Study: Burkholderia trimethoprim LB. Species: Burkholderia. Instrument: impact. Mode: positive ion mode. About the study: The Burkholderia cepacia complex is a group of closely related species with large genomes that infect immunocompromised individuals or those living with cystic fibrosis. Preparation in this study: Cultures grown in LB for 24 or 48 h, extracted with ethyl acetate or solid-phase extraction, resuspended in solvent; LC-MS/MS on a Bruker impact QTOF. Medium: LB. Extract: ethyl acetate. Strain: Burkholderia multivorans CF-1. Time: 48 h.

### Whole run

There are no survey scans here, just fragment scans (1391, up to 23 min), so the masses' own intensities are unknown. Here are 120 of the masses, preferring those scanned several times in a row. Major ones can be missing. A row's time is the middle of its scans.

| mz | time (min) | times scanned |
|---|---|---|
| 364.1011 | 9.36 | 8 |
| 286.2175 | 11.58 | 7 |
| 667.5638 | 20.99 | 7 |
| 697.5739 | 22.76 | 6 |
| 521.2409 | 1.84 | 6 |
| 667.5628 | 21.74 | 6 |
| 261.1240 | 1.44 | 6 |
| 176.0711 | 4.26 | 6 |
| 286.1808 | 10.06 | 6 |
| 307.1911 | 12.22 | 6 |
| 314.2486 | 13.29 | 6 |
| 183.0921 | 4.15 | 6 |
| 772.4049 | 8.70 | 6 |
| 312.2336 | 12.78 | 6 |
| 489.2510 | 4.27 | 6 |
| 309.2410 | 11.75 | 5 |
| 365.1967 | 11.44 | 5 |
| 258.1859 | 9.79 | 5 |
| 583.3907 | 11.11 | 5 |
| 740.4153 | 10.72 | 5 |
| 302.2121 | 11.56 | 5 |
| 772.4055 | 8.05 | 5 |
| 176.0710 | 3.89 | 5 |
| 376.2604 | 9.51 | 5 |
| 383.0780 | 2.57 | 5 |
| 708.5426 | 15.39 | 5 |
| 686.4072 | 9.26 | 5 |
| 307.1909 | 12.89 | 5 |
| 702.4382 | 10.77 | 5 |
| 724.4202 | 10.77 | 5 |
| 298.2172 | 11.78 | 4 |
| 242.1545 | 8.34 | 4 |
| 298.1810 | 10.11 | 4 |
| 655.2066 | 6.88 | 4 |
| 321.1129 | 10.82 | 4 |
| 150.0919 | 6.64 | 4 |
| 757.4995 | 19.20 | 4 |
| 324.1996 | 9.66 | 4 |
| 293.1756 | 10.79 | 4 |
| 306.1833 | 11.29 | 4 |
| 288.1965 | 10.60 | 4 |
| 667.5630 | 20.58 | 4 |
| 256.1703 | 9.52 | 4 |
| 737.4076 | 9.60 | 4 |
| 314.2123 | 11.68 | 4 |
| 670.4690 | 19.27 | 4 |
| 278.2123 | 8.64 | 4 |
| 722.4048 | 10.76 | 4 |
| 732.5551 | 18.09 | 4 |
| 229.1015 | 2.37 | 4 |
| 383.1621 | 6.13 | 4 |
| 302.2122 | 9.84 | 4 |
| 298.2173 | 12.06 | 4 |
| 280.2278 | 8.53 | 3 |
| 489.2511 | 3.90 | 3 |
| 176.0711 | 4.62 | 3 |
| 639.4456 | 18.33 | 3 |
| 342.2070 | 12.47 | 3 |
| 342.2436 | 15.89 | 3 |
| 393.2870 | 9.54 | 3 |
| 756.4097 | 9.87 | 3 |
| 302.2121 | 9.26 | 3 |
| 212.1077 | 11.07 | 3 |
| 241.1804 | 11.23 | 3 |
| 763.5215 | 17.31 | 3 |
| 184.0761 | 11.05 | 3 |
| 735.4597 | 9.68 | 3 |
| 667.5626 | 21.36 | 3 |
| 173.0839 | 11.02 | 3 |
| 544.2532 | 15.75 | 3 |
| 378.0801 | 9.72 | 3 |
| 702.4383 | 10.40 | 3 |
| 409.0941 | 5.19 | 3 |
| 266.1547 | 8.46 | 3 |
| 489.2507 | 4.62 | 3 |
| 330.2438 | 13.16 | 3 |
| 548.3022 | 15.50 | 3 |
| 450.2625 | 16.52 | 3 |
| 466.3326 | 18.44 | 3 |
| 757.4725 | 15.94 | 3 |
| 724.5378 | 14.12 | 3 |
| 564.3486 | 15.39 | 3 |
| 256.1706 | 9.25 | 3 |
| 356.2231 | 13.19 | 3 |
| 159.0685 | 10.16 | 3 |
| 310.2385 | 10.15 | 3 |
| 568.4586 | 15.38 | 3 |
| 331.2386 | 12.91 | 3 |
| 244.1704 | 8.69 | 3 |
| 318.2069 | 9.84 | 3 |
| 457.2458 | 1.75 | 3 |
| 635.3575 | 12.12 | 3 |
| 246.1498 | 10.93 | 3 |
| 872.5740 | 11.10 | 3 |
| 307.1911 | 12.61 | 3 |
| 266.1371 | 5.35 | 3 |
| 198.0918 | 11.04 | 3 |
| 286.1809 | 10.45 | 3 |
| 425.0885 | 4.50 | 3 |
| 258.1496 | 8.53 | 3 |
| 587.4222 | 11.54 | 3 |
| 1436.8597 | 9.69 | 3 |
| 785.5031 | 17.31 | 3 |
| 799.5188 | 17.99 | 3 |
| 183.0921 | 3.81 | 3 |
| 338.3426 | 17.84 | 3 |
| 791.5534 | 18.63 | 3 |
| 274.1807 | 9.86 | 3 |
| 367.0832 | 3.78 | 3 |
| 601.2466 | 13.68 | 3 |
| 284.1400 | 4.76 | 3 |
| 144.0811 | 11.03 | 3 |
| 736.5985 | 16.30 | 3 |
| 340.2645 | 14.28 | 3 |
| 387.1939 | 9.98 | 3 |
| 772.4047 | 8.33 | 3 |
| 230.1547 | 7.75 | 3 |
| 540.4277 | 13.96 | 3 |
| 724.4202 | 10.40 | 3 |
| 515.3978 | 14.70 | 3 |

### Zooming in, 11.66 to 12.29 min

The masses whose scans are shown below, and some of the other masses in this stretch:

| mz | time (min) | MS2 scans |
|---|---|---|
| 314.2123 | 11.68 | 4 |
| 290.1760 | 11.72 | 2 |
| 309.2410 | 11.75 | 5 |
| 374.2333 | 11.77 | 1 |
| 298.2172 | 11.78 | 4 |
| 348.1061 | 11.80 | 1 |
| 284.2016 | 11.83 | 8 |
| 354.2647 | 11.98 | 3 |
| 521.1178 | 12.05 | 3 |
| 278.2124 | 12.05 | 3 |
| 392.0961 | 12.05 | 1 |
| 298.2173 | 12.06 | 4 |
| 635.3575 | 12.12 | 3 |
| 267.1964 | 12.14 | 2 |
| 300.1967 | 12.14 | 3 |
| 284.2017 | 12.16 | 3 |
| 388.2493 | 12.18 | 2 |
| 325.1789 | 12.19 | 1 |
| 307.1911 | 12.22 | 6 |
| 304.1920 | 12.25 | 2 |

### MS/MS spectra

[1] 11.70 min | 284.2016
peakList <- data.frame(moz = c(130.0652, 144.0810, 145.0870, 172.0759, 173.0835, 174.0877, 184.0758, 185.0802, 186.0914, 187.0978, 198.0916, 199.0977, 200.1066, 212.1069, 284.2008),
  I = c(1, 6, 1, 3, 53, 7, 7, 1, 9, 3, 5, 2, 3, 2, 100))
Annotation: Tentatively 3-methyl-2-[(E)-non-2-enyl]-1H-quinolin-4-one, CCCCCCC=CCc1[nH]c2ccccc2c(=O)c1C (C19H25NO, [M+H]+). Likely class: Quinolines and derivatives.
Structure candidates for C19H25NO [M+H]+, most likely first: 3-methyl-2-[(E)-non-2-enyl]-1H-quinolin-4-one, CCCCCCC=CCc1[nH]c2ccccc2c(=O)c1C (0.62) | 2-methyl-3-[(Z)-non-2-enyl]-1H-quinolin-4-one, CCCCCCC=CCc1c(C)[nH]c2ccccc2c1=O (0.06) | not listed (0.32)
Annotated peaks: m/z 284.2008 precursor | m/z 200.1066 C13H14NO+ | m/z 198.0916 C13H12NO+ | m/z 186.0914 C12H12NO+ | m/z 184.0758 C12H10NO+ | m/z 173.0835 C11H11NO+• | m/z 172.0759 C11H10NO+ | m/z 144.0810 C10H10N+

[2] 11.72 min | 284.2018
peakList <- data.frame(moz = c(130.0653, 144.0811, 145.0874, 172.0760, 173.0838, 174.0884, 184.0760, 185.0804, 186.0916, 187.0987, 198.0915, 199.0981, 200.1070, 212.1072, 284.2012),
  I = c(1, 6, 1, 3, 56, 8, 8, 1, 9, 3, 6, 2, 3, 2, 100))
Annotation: Tentatively 3-methyl-2-[(E)-non-2-enyl]-1H-quinolin-4-one, CCCCCCC=CCc1[nH]c2ccccc2c(=O)c1C (C19H25NO, [M+H]+). Likely class: Quinolines and derivatives.
Structure candidates for C19H25NO [M+H]+, most likely first: 3-methyl-2-[(E)-non-2-enyl]-1H-quinolin-4-one, CCCCCCC=CCc1[nH]c2ccccc2c(=O)c1C (0.62) | 2-methyl-3-[(Z)-non-2-enyl]-1H-quinolin-4-one, CCCCCCC=CCc1c(C)[nH]c2ccccc2c1=O (0.06) | not listed (0.32)
Annotated peaks: m/z 284.2012 precursor | m/z 200.1070 C13H14NO+ | m/z 198.0915 C13H12NO+ | m/z 186.0916 C12H12NO+ | m/z 184.0760 C12H10NO+ | m/z 173.0838 C11H11NO+• | m/z 172.0760 C11H10NO+ | m/z 144.0811 C10H10N+

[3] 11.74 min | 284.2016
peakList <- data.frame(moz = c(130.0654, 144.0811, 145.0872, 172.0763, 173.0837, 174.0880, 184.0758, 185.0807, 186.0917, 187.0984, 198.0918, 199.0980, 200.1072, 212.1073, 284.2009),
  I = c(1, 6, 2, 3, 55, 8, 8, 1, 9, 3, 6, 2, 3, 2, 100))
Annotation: Tentatively 3-methyl-2-[(E)-non-2-enyl]-1H-quinolin-4-one, CCCCCCC=CCc1[nH]c2ccccc2c(=O)c1C (C19H25NO, [M+H]+). Likely class: Quinolines and derivatives.
Structure candidates for C19H25NO [M+H]+, most likely first: 3-methyl-2-[(E)-non-2-enyl]-1H-quinolin-4-one, CCCCCCC=CCc1[nH]c2ccccc2c(=O)c1C (0.62) | 2-methyl-3-[(Z)-non-2-enyl]-1H-quinolin-4-one, CCCCCCC=CCc1c(C)[nH]c2ccccc2c1=O (0.06) | not listed (0.32)
Annotated peaks: m/z 284.2009 precursor | m/z 212.1073 C14H14NO+ | m/z 200.1072 C13H14NO+ | m/z 198.0918 C13H12NO+ | m/z 186.0917 C12H12NO+ | m/z 184.0758 C12H10NO+ | m/z 173.0837 C11H11NO+• | m/z 172.0763 C11H10NO+ | m/z 144.0811 C10H10N+

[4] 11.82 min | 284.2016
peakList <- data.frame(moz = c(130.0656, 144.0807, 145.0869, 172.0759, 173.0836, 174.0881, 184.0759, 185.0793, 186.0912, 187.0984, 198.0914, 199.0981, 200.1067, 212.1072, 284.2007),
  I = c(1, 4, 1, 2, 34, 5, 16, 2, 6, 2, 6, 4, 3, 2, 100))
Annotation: Formula only (level 4): C19H25NO, [M+H]+.
Annotated peaks: m/z 284.2007 precursor | m/z 212.1072 C14H14NO+ | m/z 200.1067 C13H14NO+ | m/z 198.0914 C13H12NO+ | m/z 186.0912 C12H12NO+ | m/z 184.0759 C12H10NO+ | m/z 173.0836 C11H11NO+• | m/z 172.0759 C11H10NO+ | m/z 144.0807 C10H10N+

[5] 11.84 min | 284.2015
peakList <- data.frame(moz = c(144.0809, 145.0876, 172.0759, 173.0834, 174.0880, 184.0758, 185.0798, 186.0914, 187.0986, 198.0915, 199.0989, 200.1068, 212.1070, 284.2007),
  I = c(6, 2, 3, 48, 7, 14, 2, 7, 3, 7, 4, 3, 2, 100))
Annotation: Tentatively 3-methyl-2-[(E)-non-2-enyl]-1H-quinolin-4-one, CCCCCCC=CCc1[nH]c2ccccc2c(=O)c1C (C19H25NO, [M+H]+). Likely class: Quinolines and derivatives.
Structure candidates for C19H25NO [M+H]+, most likely first: 3-methyl-2-[(E)-non-2-enyl]-1H-quinolin-4-one, CCCCCCC=CCc1[nH]c2ccccc2c(=O)c1C (0.62) | 2-methyl-3-[(Z)-non-2-enyl]-1H-quinolin-4-one, CCCCCCC=CCc1c(C)[nH]c2ccccc2c1=O (0.06) | not listed (0.32)
Annotated peaks: m/z 284.2007 precursor | m/z 212.1070 C14H14NO+ | m/z 200.1068 C13H14NO+ | m/z 198.0915 C13H12NO+ | m/z 186.0914 C12H12NO+ | m/z 184.0758 C12H10NO+ | m/z 173.0834 C11H11NO+• | m/z 172.0759 C11H10NO+ | m/z 144.0809 C10H10N+

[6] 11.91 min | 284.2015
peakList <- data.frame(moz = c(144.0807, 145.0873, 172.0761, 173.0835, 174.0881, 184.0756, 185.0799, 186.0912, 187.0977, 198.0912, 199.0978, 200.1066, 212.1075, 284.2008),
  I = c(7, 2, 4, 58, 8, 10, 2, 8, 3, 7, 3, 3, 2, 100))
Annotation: Tentatively 3-methyl-2-[(E)-non-2-enyl]-1H-quinolin-4-one, CCCCCCC=CCc1[nH]c2ccccc2c(=O)c1C (C19H25NO, [M+H]+). Likely class: Quinolines and derivatives.
Structure candidates for C19H25NO [M+H]+, most likely first: 3-methyl-2-[(E)-non-2-enyl]-1H-quinolin-4-one, CCCCCCC=CCc1[nH]c2ccccc2c(=O)c1C (0.62) | 2-methyl-3-[(Z)-non-2-enyl]-1H-quinolin-4-one, CCCCCCC=CCc1c(C)[nH]c2ccccc2c1=O (0.06) | not listed (0.32)
Annotated peaks: m/z 284.2008 precursor | m/z 212.1075 C14H14NO+ | m/z 200.1066 C13H14NO+ | m/z 198.0912 C13H12NO+ | m/z 186.0912 C12H12NO+ | m/z 184.0756 C12H10NO+ | m/z 173.0835 C11H11NO+• | m/z 172.0761 C11H10NO+ | m/z 144.0807 C10H10N+

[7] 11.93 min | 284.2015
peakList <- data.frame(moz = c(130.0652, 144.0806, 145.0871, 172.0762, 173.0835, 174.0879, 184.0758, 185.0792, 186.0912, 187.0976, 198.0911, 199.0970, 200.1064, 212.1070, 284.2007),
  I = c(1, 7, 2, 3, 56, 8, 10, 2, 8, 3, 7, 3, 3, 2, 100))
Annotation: Tentatively 3-methyl-2-[(E)-non-2-enyl]-1H-quinolin-4-one, CCCCCCC=CCc1[nH]c2ccccc2c(=O)c1C (C19H25NO, [M+H]+). Likely class: Quinolines and derivatives.
Structure candidates for C19H25NO [M+H]+, most likely first: 3-methyl-2-[(E)-non-2-enyl]-1H-quinolin-4-one, CCCCCCC=CCc1[nH]c2ccccc2c(=O)c1C (0.62) | 2-methyl-3-[(Z)-non-2-enyl]-1H-quinolin-4-one, CCCCCCC=CCc1c(C)[nH]c2ccccc2c1=O (0.06) | not listed (0.32)
Annotated peaks: m/z 284.2007 precursor | m/z 212.1070 C14H14NO+ | m/z 200.1064 C13H14NO+ | m/z 198.0911 C13H12NO+ | m/z 186.0912 C12H12NO+ | m/z 184.0758 C12H10NO+ | m/z 173.0835 C11H11NO+• | m/z 172.0762 C11H10NO+ | m/z 144.0806 C10H10N+

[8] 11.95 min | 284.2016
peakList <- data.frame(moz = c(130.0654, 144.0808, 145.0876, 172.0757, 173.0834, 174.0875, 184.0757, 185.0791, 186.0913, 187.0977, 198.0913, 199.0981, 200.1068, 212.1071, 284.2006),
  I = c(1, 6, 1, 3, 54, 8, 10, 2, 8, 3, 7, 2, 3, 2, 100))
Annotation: Tentatively 3-methyl-2-[(E)-non-2-enyl]-1H-quinolin-4-one, CCCCCCC=CCc1[nH]c2ccccc2c(=O)c1C (C19H25NO, [M+H]+). Likely class: Quinolines and derivatives.
Structure candidates for C19H25NO [M+H]+, most likely first: 3-methyl-2-[(E)-non-2-enyl]-1H-quinolin-4-one, CCCCCCC=CCc1[nH]c2ccccc2c(=O)c1C (0.62) | 2-methyl-3-[(Z)-non-2-enyl]-1H-quinolin-4-one, CCCCCCC=CCc1c(C)[nH]c2ccccc2c1=O (0.06) | not listed (0.32)
Annotated peaks: m/z 284.2006 precursor | m/z 200.1068 C13H14NO+ | m/z 198.0913 C13H12NO+ | m/z 186.0913 C12H12NO+ | m/z 184.0757 C12H10NO+ | m/z 173.0834 C11H11NO+• | m/z 172.0757 C11H10NO+ | m/z 144.0808 C10H10N+

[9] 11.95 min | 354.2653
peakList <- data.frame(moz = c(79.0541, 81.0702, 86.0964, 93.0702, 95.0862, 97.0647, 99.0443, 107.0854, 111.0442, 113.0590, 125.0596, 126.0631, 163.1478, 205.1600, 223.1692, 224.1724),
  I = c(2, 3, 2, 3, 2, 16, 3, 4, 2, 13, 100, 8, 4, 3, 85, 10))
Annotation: The ion is C20H36NO4+.
Annotated peaks: m/z 223.1692 C14H23O2+ | m/z 125.0596 C7H9O2+ | m/z 113.0590 C6H9O2+ | m/z 97.0647 C6H9O+

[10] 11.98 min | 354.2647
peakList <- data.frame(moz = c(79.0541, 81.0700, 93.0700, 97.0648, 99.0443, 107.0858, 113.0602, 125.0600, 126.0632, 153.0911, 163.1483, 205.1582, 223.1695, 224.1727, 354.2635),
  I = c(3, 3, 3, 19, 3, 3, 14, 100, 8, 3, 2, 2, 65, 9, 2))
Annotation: The ion is C20H36NO4+.
Annotated peaks: m/z 354.2635 precursor | m/z 223.1695 C14H23O2+ | m/z 125.0600 C7H9O2+ | m/z 113.0602 C6H9O2+ | m/z 97.0648 C6H9O+

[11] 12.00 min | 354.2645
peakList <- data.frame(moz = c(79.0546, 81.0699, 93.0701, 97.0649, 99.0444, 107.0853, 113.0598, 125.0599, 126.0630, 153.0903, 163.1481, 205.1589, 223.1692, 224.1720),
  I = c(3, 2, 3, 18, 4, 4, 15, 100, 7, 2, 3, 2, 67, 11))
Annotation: The ion is C20H36NO4+.
Annotated peaks: m/z 223.1692 C14H23O2+ | m/z 125.0599 C7H9O2+ | m/z 113.0598 C6H9O2+ | m/z 107.0853 C8H11+ | m/z 97.0649 C6H9O+

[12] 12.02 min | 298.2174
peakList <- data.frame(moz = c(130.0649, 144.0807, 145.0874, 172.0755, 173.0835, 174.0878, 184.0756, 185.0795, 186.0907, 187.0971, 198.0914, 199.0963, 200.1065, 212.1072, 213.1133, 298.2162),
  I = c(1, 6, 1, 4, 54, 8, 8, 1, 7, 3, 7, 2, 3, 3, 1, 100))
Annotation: Likely formula C20H27NO ([M+H]+, ion C20H28NO+). Likely class: Quinolines and derivatives.
Structure candidates for C20H27NO [M+H]+, most likely first: 2-dec-2-enyl-3-methyl-1H-quinolin-4-one, CCCCCCCC=CCc1[nH]c2ccccc2c(=O)c1C (in silico) (0.08) | 3-ethyl-2-non-2-enyl-1H-quinolin-4-one, CCCCCCC=CCc1[nH]c2ccccc2c(=O)c1CC (0.07) | 1,3-dimethyl-2-[(E)-non-2-enyl]quinolin-4-one, CCCCCCC=CCc1c(C)c(=O)c2ccccc2n1C (0.04) | not listed (0.81)
Annotated peaks: m/z 298.2162 precursor | m/z 212.1072 C14H14NO+ | m/z 200.1065 C13H14NO+ | m/z 198.0914 C13H12NO+ | m/z 186.0907 C12H12NO+ | m/z 184.0756 C12H10NO+ | m/z 173.0835 C11H11NO+• | m/z 172.0755 C11H10NO+ | m/z 144.0807 C10H10N+

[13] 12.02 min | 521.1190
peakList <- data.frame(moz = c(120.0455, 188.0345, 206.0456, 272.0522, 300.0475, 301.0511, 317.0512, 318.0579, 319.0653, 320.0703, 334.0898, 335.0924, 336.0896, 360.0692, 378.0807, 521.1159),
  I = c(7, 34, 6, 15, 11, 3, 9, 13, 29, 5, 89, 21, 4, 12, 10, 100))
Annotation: Ion formula probably C30H21N2O5S+.
Annotated peaks: m/z 521.1159 precursor | m/z 378.0807 C21H16NO4S+ | m/z 360.0692 C21H14NO3S+ | m/z 334.0898 C20H16NO2S+ | m/z 319.0653 C19H13NO2S+• | m/z 318.0579 C19H12NO2S+ | m/z 300.0475 C19H10NOS+ | m/z 272.0522 C18H10NS+ | m/z 206.0456 C10H8NO4+ | m/z 188.0345 C10H6NO3+ | m/z 120.0455 C7H6NO+

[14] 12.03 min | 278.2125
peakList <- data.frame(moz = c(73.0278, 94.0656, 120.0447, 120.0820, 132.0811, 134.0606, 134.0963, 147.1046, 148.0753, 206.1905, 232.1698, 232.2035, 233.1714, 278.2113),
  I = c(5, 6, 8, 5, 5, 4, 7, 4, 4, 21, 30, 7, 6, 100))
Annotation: Likely formula C17H27NO2 ([M+H]+, ion C17H28NO2+). Likely class: Organooxygen compounds.
Annotated peaks: m/z 278.2113 precursor | m/z 232.1698 C15H22NO+ | m/z 206.1905 C14H24N+ | m/z 148.0753 C9H10NO+ | m/z 147.1046 C10H13N+• | m/z 134.0963 C9H12N+ | m/z 134.0606 C8H8NO+ | m/z 132.0811 C9H10N+ | m/z 120.0447 C7H6NO+ | m/z 94.0656 C6H8N+ | m/z 73.0278 C3H5O2+

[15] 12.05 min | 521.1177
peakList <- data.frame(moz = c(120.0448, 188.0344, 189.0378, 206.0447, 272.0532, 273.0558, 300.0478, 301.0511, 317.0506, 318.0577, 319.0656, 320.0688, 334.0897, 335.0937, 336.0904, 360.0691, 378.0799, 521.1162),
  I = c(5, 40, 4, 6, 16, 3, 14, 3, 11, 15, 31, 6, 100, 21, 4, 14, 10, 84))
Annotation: Ion formula probably C30H21N2O5S+.
Annotated peaks: m/z 521.1162 precursor | m/z 378.0799 C21H16NO4S+ | m/z 360.0691 C21H14NO3S+ | m/z 334.0897 C20H16NO2S+ | m/z 319.0656 C19H13NO2S+• | m/z 318.0577 C19H12NO2S+ | m/z 317.0506 C19H11NO2S+• | m/z 300.0478 C19H10NOS+ | m/z 272.0532 C18H10NS+ | m/z 206.0447 C10H8NO4+ | m/z 188.0344 C10H6NO3+ | m/z 120.0448 C7H6NO+

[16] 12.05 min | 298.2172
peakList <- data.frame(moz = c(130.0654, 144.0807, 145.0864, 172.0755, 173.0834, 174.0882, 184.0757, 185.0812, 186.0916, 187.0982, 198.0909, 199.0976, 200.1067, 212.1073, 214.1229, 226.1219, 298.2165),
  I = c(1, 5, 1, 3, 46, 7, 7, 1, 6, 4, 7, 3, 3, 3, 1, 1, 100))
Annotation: Likely formula C20H27NO ([M+H]+, ion C20H28NO+). Likely class: Quinolines and derivatives.
Structure candidates for C20H27NO [M+H]+, most likely first: 2-dec-2-enyl-3-methyl-1H-quinolin-4-one, CCCCCCCC=CCc1[nH]c2ccccc2c(=O)c1C (in silico) (0.08) | 3-ethyl-2-non-2-enyl-1H-quinolin-4-one, CCCCCCC=CCc1[nH]c2ccccc2c(=O)c1CC (0.07) | 1,3-dimethyl-2-[(E)-non-2-enyl]quinolin-4-one, CCCCCCC=CCc1c(C)c(=O)c2ccccc2n1C (0.04) | not listed (0.81)
Annotated peaks: m/z 298.2165 precursor | m/z 212.1073 C14H14NO+ | m/z 200.1067 C13H14NO+ | m/z 198.0909 C13H12NO+ | m/z 186.0916 C12H12NO+ | m/z 184.0757 C12H10NO+ | m/z 173.0834 C11H11NO+• | m/z 172.0755 C11H10NO+ | m/z 144.0807 C10H10N+

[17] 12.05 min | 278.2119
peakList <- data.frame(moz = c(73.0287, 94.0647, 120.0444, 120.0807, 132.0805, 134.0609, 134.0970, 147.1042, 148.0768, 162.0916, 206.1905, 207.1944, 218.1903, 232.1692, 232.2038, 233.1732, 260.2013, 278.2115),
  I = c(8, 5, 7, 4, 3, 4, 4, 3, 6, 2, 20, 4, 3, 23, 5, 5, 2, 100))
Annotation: Likely formula C17H27NO2 ([M+H]+, ion C17H28NO2+). Likely class: Organooxygen compounds.
Annotated peaks: m/z 278.2115 precursor | m/z 260.2013 C17H26NO+ | m/z 232.1692 C15H22NO+ | m/z 218.1903 C15H24N+ | m/z 206.1905 C14H24N+ | m/z 162.0916 C10H12NO+ | m/z 148.0768 C9H10NO+ | m/z 147.1042 C10H13N+• | m/z 134.0970 C9H12N+ | m/z 134.0609 C8H8NO+ | m/z 132.0805 C9H10N+ | m/z 120.0807 C8H10N+ | m/z 120.0444 C7H6NO+ | m/z 94.0647 C6H8N+ | m/z 73.0287 C3H5O2+

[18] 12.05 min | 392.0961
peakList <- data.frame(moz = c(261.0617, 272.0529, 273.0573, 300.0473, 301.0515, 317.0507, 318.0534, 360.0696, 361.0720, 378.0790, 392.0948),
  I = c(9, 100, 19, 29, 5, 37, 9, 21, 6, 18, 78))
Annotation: Ion formula probably C22H18NO4S+.
Structure candidates for C22H17NO4S [M+H]+, most likely first: COC(=O)C(C(=O)OC)c1cc2ccccc2cc1-c1nc2ccccc2s1 (0.09) | dimethyl 1-dibenzothiophen-3-ylazepine-2,3-dicarboxylate, COC(=O)C1=C(C(=O)OC)N(c2ccc3c(c2)sc2ccccc23)C=CC=C1 (0.08) | not listed (0.83)
Annotated peaks: m/z 392.0948 precursor | m/z 378.0790 C21H16NO4S+ | m/z 360.0696 C21H14NO3S+ | m/z 317.0507 C19H11NO2S+• | m/z 300.0473 C19H10NOS+ | m/z 272.0529 C18H10NS+

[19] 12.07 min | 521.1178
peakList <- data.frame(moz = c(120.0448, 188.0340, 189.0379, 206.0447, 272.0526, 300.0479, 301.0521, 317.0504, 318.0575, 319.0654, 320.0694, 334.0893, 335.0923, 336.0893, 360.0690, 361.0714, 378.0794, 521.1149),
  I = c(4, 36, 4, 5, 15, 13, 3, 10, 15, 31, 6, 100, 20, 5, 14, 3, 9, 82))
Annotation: Ion formula probably C30H21N2O5S+.
Annotated peaks: m/z 521.1149 precursor | m/z 378.0794 C21H16NO4S+ | m/z 360.0690 C21H14NO3S+ | m/z 334.0893 C20H16NO2S+ | m/z 319.0654 C19H13NO2S+• | m/z 318.0575 C19H12NO2S+ | m/z 317.0504 C19H11NO2S+• | m/z 300.0479 C19H10NOS+ | m/z 272.0526 C18H10NS+ | m/z 206.0447 C10H8NO4+ | m/z 188.0340 C10H6NO3+ | m/z 120.0448 C7H6NO+

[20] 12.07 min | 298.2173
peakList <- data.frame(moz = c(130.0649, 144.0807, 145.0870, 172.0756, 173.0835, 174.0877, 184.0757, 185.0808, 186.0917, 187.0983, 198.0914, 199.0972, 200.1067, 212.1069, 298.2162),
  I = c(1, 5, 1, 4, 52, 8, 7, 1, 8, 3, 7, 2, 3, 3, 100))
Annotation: Likely formula C20H27NO ([M+H]+, ion C20H28NO+). Likely class: Quinolines and derivatives.
Structure candidates for C20H27NO [M+H]+, most likely first: 2-dec-2-enyl-3-methyl-1H-quinolin-4-one, CCCCCCCC=CCc1[nH]c2ccccc2c(=O)c1C (in silico) (0.08) | 3-ethyl-2-non-2-enyl-1H-quinolin-4-one, CCCCCCC=CCc1[nH]c2ccccc2c(=O)c1CC (0.07) | 1,3-dimethyl-2-[(E)-non-2-enyl]quinolin-4-one, CCCCCCC=CCc1c(C)c(=O)c2ccccc2n1C (0.04) | not listed (0.81)
Annotated peaks: m/z 298.2162 precursor | m/z 212.1069 C14H14NO+ | m/z 200.1067 C13H14NO+ | m/z 198.0914 C13H12NO+ | m/z 186.0917 C12H12NO+ | m/z 184.0757 C12H10NO+ | m/z 173.0835 C11H11NO+• | m/z 172.0756 C11H10NO+ | m/z 144.0807 C10H10N+

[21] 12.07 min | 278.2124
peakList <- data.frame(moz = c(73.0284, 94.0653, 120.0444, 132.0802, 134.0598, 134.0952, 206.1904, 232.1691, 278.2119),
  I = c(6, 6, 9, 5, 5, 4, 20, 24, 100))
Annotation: Likely formula C17H27NO2 ([M+H]+, ion C17H28NO2+). Likely class: Organooxygen compounds.
Annotated peaks: m/z 278.2119 precursor | m/z 232.1691 C15H22NO+ | m/z 206.1904 C14H24N+ | m/z 134.0598 C8H8NO+ | m/z 132.0802 C9H10N+ | m/z 120.0444 C7H6NO+ | m/z 94.0653 C6H8N+ | m/z 73.0284 C3H5O2+

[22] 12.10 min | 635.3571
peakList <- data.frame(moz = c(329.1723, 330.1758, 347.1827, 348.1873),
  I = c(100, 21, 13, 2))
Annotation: Ion formula probably C36H52NaO8+.
Annotated peaks: m/z 347.1827 C18H28NaO5+ | m/z 329.1723 C18H26NaO4+

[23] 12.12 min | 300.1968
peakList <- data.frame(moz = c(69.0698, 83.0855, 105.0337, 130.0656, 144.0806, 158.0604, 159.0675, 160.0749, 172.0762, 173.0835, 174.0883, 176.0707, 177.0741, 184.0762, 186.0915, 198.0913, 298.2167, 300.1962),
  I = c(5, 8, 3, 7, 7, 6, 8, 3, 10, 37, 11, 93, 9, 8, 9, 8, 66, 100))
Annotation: Likely formula C19H25NO2 ([M+H]+, ion C19H26NO2+). Likely class: Quinolines and derivatives.
Structure candidates for C19H25NO2 [M+H]+, most likely first: 1-hydroxy-3-methyl-2-[(E)-non-2-enyl]quinolin-4-one, CCCCCCC=CCc1c(C)c(=O)c2ccccc2n1O (0.48) | not listed (0.52)
Annotated peaks: m/z 300.1962 precursor | m/z 198.0913 C13H12NO+ | m/z 186.0915 C12H12NO+ | m/z 184.0762 C12H10NO+ | m/z 176.0707 C10H10NO2+ | m/z 173.0835 C11H11NO+• | m/z 172.0762 C11H10NO+ | m/z 158.0604 C10H8NO+ | m/z 144.0806 C10H10N+ | m/z 130.0656 C9H8N+ | m/z 83.0855 C6H11+ | m/z 69.0698 C5H9+

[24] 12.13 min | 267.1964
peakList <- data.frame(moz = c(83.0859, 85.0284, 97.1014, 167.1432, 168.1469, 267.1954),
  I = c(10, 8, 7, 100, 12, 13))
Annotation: Likely formula C16H26O3 ([M+H]+, ion C16H27O3+).
Annotated peaks: m/z 267.1954 precursor | m/z 167.1432 C11H19O+ | m/z 97.1014 C7H13+ | m/z 85.0284 C4H5O2+ | m/z 83.0859 C6H11+

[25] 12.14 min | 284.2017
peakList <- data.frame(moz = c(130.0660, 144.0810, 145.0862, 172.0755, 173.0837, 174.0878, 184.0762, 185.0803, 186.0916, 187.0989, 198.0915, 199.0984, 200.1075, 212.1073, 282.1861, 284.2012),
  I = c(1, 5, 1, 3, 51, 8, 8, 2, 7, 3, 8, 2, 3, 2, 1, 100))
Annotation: Tentatively 3-methyl-2-[(E)-non-2-enyl]-1H-quinolin-4-one, CCCCCCC=CCc1[nH]c2ccccc2c(=O)c1C (C19H25NO, [M+H]+). Likely class: Quinolines and derivatives.
Structure candidates for C19H25NO [M+H]+, most likely first: 3-methyl-2-[(E)-non-2-enyl]-1H-quinolin-4-one, CCCCCCC=CCc1[nH]c2ccccc2c(=O)c1C (0.62) | 2-methyl-3-[(Z)-non-2-enyl]-1H-quinolin-4-one, CCCCCCC=CCc1c(C)[nH]c2ccccc2c1=O (0.06) | not listed (0.32)
Annotated peaks: m/z 284.2012 precursor | m/z 212.1073 C14H14NO+ | m/z 200.1075 C13H14NO+ | m/z 198.0915 C13H12NO+ | m/z 186.0916 C12H12NO+ | m/z 184.0762 C12H10NO+ | m/z 173.0837 C11H11NO+• | m/z 172.0755 C11H10NO+ | m/z 144.0810 C10H10N+

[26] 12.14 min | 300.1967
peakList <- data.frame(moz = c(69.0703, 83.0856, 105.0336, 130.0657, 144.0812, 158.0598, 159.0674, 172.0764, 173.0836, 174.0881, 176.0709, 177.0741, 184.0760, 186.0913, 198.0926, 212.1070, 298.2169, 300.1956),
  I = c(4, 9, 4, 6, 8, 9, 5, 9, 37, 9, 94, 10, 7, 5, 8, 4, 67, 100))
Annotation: Likely formula C19H25NO2 ([M+H]+, ion C19H26NO2+). Likely class: Quinolines and derivatives.
Structure candidates for C19H25NO2 [M+H]+, most likely first: 1-hydroxy-3-methyl-2-[(E)-non-2-enyl]quinolin-4-one, CCCCCCC=CCc1c(C)c(=O)c2ccccc2n1O (0.48) | not listed (0.52)
Annotated peaks: m/z 300.1956 precursor | m/z 212.1070 C14H14NO+ | m/z 186.0913 C12H12NO+ | m/z 184.0760 C12H10NO+ | m/z 176.0709 C10H10NO2+ | m/z 173.0836 C11H11NO+• | m/z 172.0764 C11H10NO+ | m/z 158.0598 C10H8NO+ | m/z 144.0812 C10H10N+ | m/z 130.0657 C9H8N+ | m/z 105.0336 C7H5O+ | m/z 83.0856 C6H11+ | m/z 69.0703 C5H9+

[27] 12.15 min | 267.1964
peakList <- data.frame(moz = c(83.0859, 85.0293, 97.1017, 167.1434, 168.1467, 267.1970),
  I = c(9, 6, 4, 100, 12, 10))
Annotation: Likely formula C16H26O3 ([M+H]+, ion C16H27O3+).
Annotated peaks: m/z 267.1970 precursor | m/z 167.1434 C11H19O+ | m/z 85.0293 C4H5O2+ | m/z 83.0859 C6H11+

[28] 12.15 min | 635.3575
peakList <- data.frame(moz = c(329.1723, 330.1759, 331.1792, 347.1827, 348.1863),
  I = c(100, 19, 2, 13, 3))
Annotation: Ion formula probably C36H52NaO8+.
Annotated peaks: m/z 347.1827 C18H28NaO5+ | m/z 329.1723 C18H26NaO4+

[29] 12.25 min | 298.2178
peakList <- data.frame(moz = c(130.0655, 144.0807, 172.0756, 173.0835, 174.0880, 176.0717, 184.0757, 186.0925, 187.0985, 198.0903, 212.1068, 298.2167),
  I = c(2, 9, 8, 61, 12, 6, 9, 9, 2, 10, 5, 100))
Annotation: Likely formula C20H27NO ([M+H]+, ion C20H28NO+). Likely class: Quinolines and derivatives.
Structure candidates for C20H27NO [M+H]+, most likely first: 2-dec-2-enyl-3-methyl-1H-quinolin-4-one, CCCCCCCC=CCc1[nH]c2ccccc2c(=O)c1C (in silico) (0.08) | 3-ethyl-2-non-2-enyl-1H-quinolin-4-one, CCCCCCC=CCc1[nH]c2ccccc2c(=O)c1CC (0.07) | 1,3-dimethyl-2-[(E)-non-2-enyl]quinolin-4-one, CCCCCCC=CCc1c(C)c(=O)c2ccccc2n1C (0.04) | not listed (0.81)
Annotated peaks: m/z 298.2167 precursor | m/z 212.1068 C14H14NO+ | m/z 186.0925 C12H12NO+ | m/z 184.0757 C12H10NO+ | m/z 173.0835 C11H11NO+• | m/z 172.0756 C11H10NO+ | m/z 144.0807 C10H10N+

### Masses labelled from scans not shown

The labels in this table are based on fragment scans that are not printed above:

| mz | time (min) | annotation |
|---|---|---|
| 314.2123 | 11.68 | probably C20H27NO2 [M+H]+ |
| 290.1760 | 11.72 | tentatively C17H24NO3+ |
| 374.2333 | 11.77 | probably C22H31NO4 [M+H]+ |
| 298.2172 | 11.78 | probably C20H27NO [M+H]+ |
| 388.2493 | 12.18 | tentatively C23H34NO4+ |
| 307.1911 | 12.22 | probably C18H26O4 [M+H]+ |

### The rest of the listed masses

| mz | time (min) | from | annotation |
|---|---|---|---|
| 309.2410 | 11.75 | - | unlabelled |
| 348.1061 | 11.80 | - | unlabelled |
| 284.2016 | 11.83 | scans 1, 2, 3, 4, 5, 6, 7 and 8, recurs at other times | tentatively 3-methyl-2-[(E)-non-2-enyl]-1H-quinolin-4-one, C19H25NO [M+H]+ (perhaps background, or a peak's tail) |
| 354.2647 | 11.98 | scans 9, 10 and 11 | C20H36NO4+ |
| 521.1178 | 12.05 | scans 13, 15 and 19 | tentatively C30H21N2O5S+ |
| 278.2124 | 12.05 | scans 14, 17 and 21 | probably C17H27NO2 [M+H]+ |
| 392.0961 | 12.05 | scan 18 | tentatively C22H18NO4S+ |
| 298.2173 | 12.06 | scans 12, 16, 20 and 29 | probably C20H27NO [M+H]+ |
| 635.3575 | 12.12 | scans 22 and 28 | tentatively C36H52NaO8+ |
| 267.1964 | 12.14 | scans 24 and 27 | probably C16H26O3 [M+H]+ |
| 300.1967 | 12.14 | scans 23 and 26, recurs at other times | probably C19H25NO2 [M+H]+ (perhaps background, or a peak's tail) |
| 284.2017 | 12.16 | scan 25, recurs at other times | tentatively 3-methyl-2-[(E)-non-2-enyl]-1H-quinolin-4-one, C19H25NO [M+H]+ (perhaps background, or a peak's tail) |
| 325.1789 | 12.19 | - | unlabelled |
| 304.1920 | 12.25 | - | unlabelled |